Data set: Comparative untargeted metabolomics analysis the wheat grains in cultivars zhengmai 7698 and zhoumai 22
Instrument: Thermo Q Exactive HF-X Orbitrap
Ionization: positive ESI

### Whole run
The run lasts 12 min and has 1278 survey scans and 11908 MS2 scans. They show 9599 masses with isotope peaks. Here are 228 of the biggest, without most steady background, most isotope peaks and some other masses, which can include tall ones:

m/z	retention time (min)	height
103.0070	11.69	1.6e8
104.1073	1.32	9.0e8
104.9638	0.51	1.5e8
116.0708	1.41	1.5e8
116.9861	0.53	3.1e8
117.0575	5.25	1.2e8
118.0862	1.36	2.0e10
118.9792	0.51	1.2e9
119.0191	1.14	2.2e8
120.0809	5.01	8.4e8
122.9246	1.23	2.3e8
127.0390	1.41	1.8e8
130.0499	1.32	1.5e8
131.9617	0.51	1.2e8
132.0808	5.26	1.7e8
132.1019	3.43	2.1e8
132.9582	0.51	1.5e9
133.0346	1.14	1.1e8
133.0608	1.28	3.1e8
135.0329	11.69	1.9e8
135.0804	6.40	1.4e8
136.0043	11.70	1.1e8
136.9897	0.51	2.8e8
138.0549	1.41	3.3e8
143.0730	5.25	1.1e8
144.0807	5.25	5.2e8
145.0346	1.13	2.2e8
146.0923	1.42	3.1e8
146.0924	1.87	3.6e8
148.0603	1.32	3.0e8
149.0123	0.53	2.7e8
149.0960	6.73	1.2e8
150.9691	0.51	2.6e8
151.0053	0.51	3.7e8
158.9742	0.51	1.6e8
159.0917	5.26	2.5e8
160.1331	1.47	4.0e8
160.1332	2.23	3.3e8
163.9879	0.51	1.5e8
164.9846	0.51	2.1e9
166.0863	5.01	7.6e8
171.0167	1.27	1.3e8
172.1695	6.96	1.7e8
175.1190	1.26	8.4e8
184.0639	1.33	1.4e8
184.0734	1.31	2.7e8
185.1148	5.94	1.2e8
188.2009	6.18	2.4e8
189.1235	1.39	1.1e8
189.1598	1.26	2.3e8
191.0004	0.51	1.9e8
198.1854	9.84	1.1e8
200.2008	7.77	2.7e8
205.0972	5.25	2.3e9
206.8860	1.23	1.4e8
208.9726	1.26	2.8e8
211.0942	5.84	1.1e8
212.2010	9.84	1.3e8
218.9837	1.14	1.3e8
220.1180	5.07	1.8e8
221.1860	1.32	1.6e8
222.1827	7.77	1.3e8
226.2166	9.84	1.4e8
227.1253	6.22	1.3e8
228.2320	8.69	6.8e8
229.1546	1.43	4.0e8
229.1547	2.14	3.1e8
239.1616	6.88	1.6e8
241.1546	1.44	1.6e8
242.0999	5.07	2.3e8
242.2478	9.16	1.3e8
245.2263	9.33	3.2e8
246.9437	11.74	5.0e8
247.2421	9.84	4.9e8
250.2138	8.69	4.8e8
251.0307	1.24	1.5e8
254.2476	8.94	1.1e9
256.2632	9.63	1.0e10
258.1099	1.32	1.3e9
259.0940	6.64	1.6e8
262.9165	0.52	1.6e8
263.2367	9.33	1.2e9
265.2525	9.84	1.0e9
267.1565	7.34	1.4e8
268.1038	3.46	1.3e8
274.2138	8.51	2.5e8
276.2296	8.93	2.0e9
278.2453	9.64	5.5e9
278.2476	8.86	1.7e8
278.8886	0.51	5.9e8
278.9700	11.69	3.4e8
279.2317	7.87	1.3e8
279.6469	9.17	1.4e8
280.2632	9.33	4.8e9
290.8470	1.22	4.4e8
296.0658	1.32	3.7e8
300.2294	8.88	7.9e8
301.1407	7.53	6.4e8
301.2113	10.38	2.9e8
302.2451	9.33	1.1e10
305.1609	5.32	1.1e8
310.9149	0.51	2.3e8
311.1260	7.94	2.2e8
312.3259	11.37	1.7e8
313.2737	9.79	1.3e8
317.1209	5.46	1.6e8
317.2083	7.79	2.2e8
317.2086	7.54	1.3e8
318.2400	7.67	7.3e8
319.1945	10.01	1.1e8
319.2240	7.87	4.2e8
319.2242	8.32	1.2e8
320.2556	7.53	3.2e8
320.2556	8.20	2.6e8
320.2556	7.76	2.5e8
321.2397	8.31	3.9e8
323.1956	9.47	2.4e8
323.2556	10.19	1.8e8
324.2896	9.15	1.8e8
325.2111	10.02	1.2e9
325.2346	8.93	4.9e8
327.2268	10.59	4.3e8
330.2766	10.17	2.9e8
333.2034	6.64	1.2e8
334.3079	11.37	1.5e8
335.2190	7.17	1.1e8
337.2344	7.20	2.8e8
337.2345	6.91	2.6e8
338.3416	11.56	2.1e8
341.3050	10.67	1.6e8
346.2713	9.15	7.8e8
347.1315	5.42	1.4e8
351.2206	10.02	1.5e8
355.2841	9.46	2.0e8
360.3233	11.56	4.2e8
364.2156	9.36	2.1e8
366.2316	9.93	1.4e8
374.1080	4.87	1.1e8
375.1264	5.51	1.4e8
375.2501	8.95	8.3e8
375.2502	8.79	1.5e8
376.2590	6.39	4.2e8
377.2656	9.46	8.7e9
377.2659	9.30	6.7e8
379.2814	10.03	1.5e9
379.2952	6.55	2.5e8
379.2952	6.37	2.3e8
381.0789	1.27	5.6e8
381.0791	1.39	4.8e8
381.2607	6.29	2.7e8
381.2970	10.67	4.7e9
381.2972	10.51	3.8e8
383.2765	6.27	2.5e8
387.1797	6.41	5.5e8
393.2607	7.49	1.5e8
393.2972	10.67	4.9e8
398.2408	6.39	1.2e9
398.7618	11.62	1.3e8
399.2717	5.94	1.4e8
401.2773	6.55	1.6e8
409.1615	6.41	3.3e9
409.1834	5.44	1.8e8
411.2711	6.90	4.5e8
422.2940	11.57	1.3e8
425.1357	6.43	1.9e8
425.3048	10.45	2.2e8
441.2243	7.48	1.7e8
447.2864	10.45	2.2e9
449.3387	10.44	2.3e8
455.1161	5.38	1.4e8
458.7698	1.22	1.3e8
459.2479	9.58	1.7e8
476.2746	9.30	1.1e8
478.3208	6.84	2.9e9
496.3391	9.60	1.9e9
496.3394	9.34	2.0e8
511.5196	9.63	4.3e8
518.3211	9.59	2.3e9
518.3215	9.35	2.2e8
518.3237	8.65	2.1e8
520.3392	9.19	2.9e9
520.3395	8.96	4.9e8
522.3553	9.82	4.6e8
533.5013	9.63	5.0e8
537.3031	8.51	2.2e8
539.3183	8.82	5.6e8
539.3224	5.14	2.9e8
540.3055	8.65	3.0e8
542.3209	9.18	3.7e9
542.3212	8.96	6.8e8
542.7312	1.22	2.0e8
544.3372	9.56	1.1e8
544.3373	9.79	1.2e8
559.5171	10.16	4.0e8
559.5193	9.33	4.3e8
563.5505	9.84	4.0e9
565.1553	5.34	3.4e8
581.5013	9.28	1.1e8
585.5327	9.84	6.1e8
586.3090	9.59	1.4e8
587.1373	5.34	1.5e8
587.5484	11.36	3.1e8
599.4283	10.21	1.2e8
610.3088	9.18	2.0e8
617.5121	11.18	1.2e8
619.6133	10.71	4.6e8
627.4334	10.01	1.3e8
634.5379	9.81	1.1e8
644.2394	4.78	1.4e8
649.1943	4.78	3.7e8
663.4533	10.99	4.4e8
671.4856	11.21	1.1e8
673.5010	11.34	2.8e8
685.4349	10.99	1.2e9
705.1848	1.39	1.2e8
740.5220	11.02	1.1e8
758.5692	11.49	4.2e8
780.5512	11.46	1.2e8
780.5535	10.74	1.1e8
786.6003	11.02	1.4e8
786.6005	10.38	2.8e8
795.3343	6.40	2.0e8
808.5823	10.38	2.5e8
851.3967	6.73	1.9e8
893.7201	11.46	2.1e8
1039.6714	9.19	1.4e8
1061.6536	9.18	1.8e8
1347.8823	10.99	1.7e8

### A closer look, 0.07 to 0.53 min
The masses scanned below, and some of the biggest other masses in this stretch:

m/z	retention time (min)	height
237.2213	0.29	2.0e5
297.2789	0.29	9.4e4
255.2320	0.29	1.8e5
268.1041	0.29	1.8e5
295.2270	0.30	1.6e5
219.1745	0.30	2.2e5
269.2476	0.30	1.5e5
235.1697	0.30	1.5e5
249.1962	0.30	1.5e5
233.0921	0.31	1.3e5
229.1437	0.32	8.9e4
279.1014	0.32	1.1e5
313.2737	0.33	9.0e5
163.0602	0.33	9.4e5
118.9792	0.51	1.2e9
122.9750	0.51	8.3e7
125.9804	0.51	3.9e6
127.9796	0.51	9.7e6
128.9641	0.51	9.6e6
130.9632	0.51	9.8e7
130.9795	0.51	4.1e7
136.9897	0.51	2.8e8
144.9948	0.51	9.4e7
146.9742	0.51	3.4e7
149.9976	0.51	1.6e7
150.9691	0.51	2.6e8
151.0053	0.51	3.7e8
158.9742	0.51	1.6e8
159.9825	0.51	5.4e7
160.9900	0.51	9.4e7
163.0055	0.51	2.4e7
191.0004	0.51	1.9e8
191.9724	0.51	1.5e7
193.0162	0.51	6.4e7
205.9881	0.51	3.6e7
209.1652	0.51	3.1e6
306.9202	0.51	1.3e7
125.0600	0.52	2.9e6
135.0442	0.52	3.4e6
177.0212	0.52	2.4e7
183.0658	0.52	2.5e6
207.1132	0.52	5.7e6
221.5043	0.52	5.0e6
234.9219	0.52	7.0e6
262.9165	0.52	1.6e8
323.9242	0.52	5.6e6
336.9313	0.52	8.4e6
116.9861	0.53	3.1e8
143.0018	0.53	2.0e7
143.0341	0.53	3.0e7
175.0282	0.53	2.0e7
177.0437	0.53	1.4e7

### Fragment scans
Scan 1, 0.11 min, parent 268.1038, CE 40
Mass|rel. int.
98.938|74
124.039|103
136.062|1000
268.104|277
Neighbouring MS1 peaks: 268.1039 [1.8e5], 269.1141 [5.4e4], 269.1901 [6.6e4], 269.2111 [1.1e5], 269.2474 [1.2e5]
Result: Composition C10H14N5O4+; not identified further.
Candidates for C10H13N5O4 [M+H]+, with the chance of each:
14% 2-(hydroxymethyl)-5-(2-imino-1H-purin-9-yl)oxolane-3,4-diol, N=c1nc2c(c[nH]1)ncn2C1OC(CO)C(O)C1O
7% Adenosine, Nc1ncnc2c1ncn2C1OC(CO)C(O)C1O
7% 2-(6-aminopurin-9-yl)-5-methoxyoxolane-3,4-diol, COC1OC(n2cnc3c(N)ncnc32)C(O)C1O
72% other
Assigned peaks:
124.039 = C6H6NO2+
136.062 = C5H6N5+
268.104 = precursor

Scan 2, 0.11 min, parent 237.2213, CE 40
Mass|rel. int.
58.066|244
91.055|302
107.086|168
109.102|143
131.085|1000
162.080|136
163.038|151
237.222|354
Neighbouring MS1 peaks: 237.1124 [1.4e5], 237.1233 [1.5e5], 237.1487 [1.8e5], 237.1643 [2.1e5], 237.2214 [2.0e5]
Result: Best ion formula, uncertain: C16H29O+. This scan alone may not settle the call. The spectrum may be mixed.

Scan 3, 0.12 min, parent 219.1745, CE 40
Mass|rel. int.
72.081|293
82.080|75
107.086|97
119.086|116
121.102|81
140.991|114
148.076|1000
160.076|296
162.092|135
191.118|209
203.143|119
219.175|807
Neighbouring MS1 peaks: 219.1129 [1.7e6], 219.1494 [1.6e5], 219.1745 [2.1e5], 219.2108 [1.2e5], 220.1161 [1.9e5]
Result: Best ion formula, uncertain: C15H23O+. The call may need more than this one scan. The spectrum may be mixed.

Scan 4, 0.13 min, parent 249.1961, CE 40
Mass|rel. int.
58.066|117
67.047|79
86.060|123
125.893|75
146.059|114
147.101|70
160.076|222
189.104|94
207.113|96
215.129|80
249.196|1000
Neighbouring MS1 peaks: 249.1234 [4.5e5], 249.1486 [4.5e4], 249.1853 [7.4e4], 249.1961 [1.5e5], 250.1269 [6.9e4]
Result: Best ion formula, uncertain: C15H25N2O+. This scan alone may not settle the call. The spectrum may be mixed.

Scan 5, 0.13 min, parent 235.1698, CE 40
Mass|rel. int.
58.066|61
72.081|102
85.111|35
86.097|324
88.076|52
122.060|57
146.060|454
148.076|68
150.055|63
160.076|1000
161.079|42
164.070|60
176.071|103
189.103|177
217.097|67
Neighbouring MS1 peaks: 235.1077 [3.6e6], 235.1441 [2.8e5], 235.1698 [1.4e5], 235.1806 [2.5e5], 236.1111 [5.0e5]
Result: By mass alone: 86.097 C5H12N+, 72.081 C4H10N+, 58.066 C3H8N+. The spectrum may be mixed.

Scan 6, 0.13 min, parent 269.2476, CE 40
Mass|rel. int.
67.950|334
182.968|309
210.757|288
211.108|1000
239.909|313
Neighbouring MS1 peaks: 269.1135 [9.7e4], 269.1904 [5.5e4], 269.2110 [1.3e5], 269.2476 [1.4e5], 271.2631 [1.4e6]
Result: Best ion formula, uncertain: C17H33O2+. Some main peaks are unassigned, so the spectrum may be mixed. The spectrum may be mixed.

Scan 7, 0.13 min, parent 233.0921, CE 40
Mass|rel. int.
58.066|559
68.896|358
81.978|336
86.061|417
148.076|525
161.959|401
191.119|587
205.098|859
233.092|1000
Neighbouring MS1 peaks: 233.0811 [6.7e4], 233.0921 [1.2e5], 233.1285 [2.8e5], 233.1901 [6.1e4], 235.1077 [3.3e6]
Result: Best ion formula, uncertain: C12H13N2O3+. The spectrum may be mixed.
Assigned peaks:
58.066 = C3H8N+
86.061 = C4H8NO+
148.076 = C9H10NO+ loss of C3H3NO2
205.098 = C11H13N2O2+ loss of CO
233.092 = precursor

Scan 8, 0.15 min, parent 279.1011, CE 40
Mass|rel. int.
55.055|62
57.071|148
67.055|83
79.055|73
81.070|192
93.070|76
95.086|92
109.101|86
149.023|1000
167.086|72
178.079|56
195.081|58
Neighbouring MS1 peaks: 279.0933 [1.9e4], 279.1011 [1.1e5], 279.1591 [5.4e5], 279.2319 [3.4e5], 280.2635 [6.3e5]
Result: Composition C18H15O3+; not identified further.
Assigned peaks:
55.055 = C4H7+
67.055 = C5H7+
79.055 = C6H7+
81.070 = C6H9+
93.070 = C7H9+
149.023 = C8H5O3+
167.086 = C13H11+
195.081 = C14H11O+ loss of C4H4O2

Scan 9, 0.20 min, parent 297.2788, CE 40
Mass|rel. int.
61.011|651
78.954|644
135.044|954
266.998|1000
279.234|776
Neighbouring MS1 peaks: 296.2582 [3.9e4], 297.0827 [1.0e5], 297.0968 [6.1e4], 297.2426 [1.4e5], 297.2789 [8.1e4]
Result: Best ion formula, uncertain: C19H37O2+. Some main peaks are unassigned, so the spectrum may be mixed. The spectrum may be mixed.

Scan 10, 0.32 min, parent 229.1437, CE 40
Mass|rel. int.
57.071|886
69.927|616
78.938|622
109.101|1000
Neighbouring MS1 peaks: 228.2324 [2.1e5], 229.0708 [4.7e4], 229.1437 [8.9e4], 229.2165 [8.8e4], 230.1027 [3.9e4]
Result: Best ion formula, uncertain: C12H21O4+. The spectrum may be mixed.
Assigned peaks:
57.071 = C4H9+
109.101 = C8H13+

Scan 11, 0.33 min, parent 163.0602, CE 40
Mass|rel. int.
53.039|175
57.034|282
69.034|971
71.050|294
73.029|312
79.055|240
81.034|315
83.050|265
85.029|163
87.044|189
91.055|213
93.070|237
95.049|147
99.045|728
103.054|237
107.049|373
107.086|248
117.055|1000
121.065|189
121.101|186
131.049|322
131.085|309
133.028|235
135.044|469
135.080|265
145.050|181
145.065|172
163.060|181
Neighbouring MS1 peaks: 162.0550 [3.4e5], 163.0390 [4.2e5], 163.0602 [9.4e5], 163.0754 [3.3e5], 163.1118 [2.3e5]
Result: Composition C6H11O5+; not identified further.
Assigned peaks:
53.039 = C4H5+
57.034 = C3H5O+
69.034 = C4H5O+ loss of C2H6O4
71.050 = C4H7O+ loss of C2H4O4
73.029 = C3H5O2+ loss of C3H6O3
81.034 = C5H5O+
83.050 = C5H7O+ loss of CH4O4
85.029 = C4H5O2+ loss of C2H6O3
87.044 = C4H7O2+ loss of C2H4O3
99.045 = C5H7O2+ loss of CH2O2 + H2O
117.055 = C5H9O3+ loss of CH2O2
145.050 = C6H9O4+ loss of H2O
163.060 = precursor

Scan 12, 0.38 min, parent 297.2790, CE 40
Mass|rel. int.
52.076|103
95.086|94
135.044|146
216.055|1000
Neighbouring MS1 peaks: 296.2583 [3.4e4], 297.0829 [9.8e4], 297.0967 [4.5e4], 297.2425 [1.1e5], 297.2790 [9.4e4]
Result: Best ion formula, uncertain: C19H37O2+. Some main peaks are unassigned, so the spectrum may be mixed. The spectrum may be mixed.

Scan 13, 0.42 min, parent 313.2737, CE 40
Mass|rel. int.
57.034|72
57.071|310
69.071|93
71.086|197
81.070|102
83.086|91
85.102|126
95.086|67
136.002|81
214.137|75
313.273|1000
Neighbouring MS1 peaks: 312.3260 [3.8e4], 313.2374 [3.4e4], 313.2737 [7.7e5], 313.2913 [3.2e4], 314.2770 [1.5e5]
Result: Composition C19H37O3+; not identified further. Likely class: Glycerolipids.
Assigned peaks:
57.034 = C3H5O+
57.071 = C4H9+
69.071 = C5H9+
71.086 = C5H11+
81.070 = C6H9+
83.086 = C6H11+
85.102 = C6H13+
95.086 = C7H11+
313.273 = precursor

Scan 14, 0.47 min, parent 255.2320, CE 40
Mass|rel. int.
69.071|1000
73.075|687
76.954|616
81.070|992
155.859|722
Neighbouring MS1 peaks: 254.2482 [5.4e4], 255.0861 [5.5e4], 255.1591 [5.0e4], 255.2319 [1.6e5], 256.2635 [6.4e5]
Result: C16H31O2+; most likely C16H30O2 as [M+H]+. No structure assigned. Some main peaks are unassigned, so the spectrum may be mixed. The spectrum may be mixed.

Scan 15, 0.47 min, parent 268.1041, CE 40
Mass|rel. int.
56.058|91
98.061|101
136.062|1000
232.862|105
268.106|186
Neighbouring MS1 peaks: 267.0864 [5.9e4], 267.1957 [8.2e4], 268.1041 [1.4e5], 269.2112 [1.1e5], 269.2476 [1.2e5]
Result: Composition C10H14N5O4+; not identified further.
Candidates for C10H13N5O4 [M+H]+, with the chance of each:
14% 2-(6-aminopurin-9-yl)-5-methoxyoxolane-3,4-diol, COC1OC(n2cnc3c(N)ncnc32)C(O)C1O
9% 2-(hydroxymethyl)-5-(2-imino-1H-purin-9-yl)oxolane-3,4-diol, N=c1nc2c(c[nH]1)ncn2C1OC(CO)C(O)C1O
8% Adenosine, Nc1ncnc2c1ncn2C1OC(CO)C(O)C1O
69% other
Assigned peaks:
136.062 = C5H6N5+
268.106 = precursor

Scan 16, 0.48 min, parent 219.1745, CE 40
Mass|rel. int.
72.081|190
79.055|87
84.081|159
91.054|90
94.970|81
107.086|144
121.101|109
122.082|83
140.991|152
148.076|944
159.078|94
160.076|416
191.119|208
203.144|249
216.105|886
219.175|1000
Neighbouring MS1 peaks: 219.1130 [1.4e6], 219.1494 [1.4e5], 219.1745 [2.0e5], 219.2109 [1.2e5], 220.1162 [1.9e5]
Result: By mass alone: 121.101 C9H13+, 107.086 C8H11+, 91.054 C7H7+, 79.055 C6H7+. The spectrum may be mixed.

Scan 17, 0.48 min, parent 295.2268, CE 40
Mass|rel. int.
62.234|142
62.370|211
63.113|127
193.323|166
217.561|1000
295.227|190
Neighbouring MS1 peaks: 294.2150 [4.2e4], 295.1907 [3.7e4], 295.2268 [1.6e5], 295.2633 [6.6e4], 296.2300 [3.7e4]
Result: Composition C18H31O3+; not identified further. This scan alone may not settle the call. Some main peaks are unassigned, so the spectrum may be mixed.

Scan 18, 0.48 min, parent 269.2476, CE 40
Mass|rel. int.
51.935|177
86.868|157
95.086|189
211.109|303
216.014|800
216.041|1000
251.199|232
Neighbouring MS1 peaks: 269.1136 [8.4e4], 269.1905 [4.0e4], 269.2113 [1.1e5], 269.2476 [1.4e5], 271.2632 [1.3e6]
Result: Best ion formula, uncertain: C17H33O2+. This scan alone may not settle the call. Some main peaks are unassigned, so the spectrum may be mixed. The spectrum may be mixed.

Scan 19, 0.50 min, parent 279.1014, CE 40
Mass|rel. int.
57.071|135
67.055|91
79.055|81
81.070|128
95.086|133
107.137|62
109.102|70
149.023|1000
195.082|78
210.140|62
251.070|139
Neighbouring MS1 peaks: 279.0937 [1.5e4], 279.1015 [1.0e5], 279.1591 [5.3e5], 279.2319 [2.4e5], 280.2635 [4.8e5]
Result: Composition C18H15O3+; not identified further.
Assigned peaks:
67.055 = C5H7+
79.055 = C6H7+
81.070 = C6H9+
149.023 = C8H5O3+
251.070 = C16H11O3+ loss of C2H4

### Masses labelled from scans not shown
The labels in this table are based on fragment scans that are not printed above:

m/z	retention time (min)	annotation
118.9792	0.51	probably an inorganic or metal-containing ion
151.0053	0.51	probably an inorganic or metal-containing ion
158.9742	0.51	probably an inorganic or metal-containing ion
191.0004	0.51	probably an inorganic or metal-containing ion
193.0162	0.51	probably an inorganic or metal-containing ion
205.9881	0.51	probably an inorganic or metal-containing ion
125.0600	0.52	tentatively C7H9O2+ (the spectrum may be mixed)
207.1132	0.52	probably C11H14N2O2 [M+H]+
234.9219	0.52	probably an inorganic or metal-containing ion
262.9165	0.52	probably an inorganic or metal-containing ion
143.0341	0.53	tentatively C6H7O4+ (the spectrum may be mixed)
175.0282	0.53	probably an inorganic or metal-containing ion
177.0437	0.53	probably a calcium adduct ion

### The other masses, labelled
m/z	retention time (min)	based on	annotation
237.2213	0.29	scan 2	tentatively C16H29O+ (the spectrum may be mixed)
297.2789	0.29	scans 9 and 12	tentatively C19H37O2+ (the spectrum may be mixed)
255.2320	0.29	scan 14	probably C16H30O2 [M+H]+ (the spectrum may be mixed)
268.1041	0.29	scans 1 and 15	C10H14N5O4+
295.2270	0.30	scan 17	probably C18H31O3+ (the spectrum may be mixed)
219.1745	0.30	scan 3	tentatively C15H23O+ (the spectrum may be mixed)
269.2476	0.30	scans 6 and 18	tentatively C17H33O2+ (the spectrum may be mixed)
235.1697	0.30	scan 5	not assigned
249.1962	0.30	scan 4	tentatively C15H25N2O+ (the spectrum may be mixed)
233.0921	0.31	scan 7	tentatively C12H13N2O3+ (the spectrum may be mixed)
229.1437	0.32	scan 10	tentatively C12H21O4+ (the spectrum may be mixed)
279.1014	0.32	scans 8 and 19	C18H15O3+
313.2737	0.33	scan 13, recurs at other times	C19H37O3+ (perhaps background, or a peak's tail)
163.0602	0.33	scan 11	C6H11O5+
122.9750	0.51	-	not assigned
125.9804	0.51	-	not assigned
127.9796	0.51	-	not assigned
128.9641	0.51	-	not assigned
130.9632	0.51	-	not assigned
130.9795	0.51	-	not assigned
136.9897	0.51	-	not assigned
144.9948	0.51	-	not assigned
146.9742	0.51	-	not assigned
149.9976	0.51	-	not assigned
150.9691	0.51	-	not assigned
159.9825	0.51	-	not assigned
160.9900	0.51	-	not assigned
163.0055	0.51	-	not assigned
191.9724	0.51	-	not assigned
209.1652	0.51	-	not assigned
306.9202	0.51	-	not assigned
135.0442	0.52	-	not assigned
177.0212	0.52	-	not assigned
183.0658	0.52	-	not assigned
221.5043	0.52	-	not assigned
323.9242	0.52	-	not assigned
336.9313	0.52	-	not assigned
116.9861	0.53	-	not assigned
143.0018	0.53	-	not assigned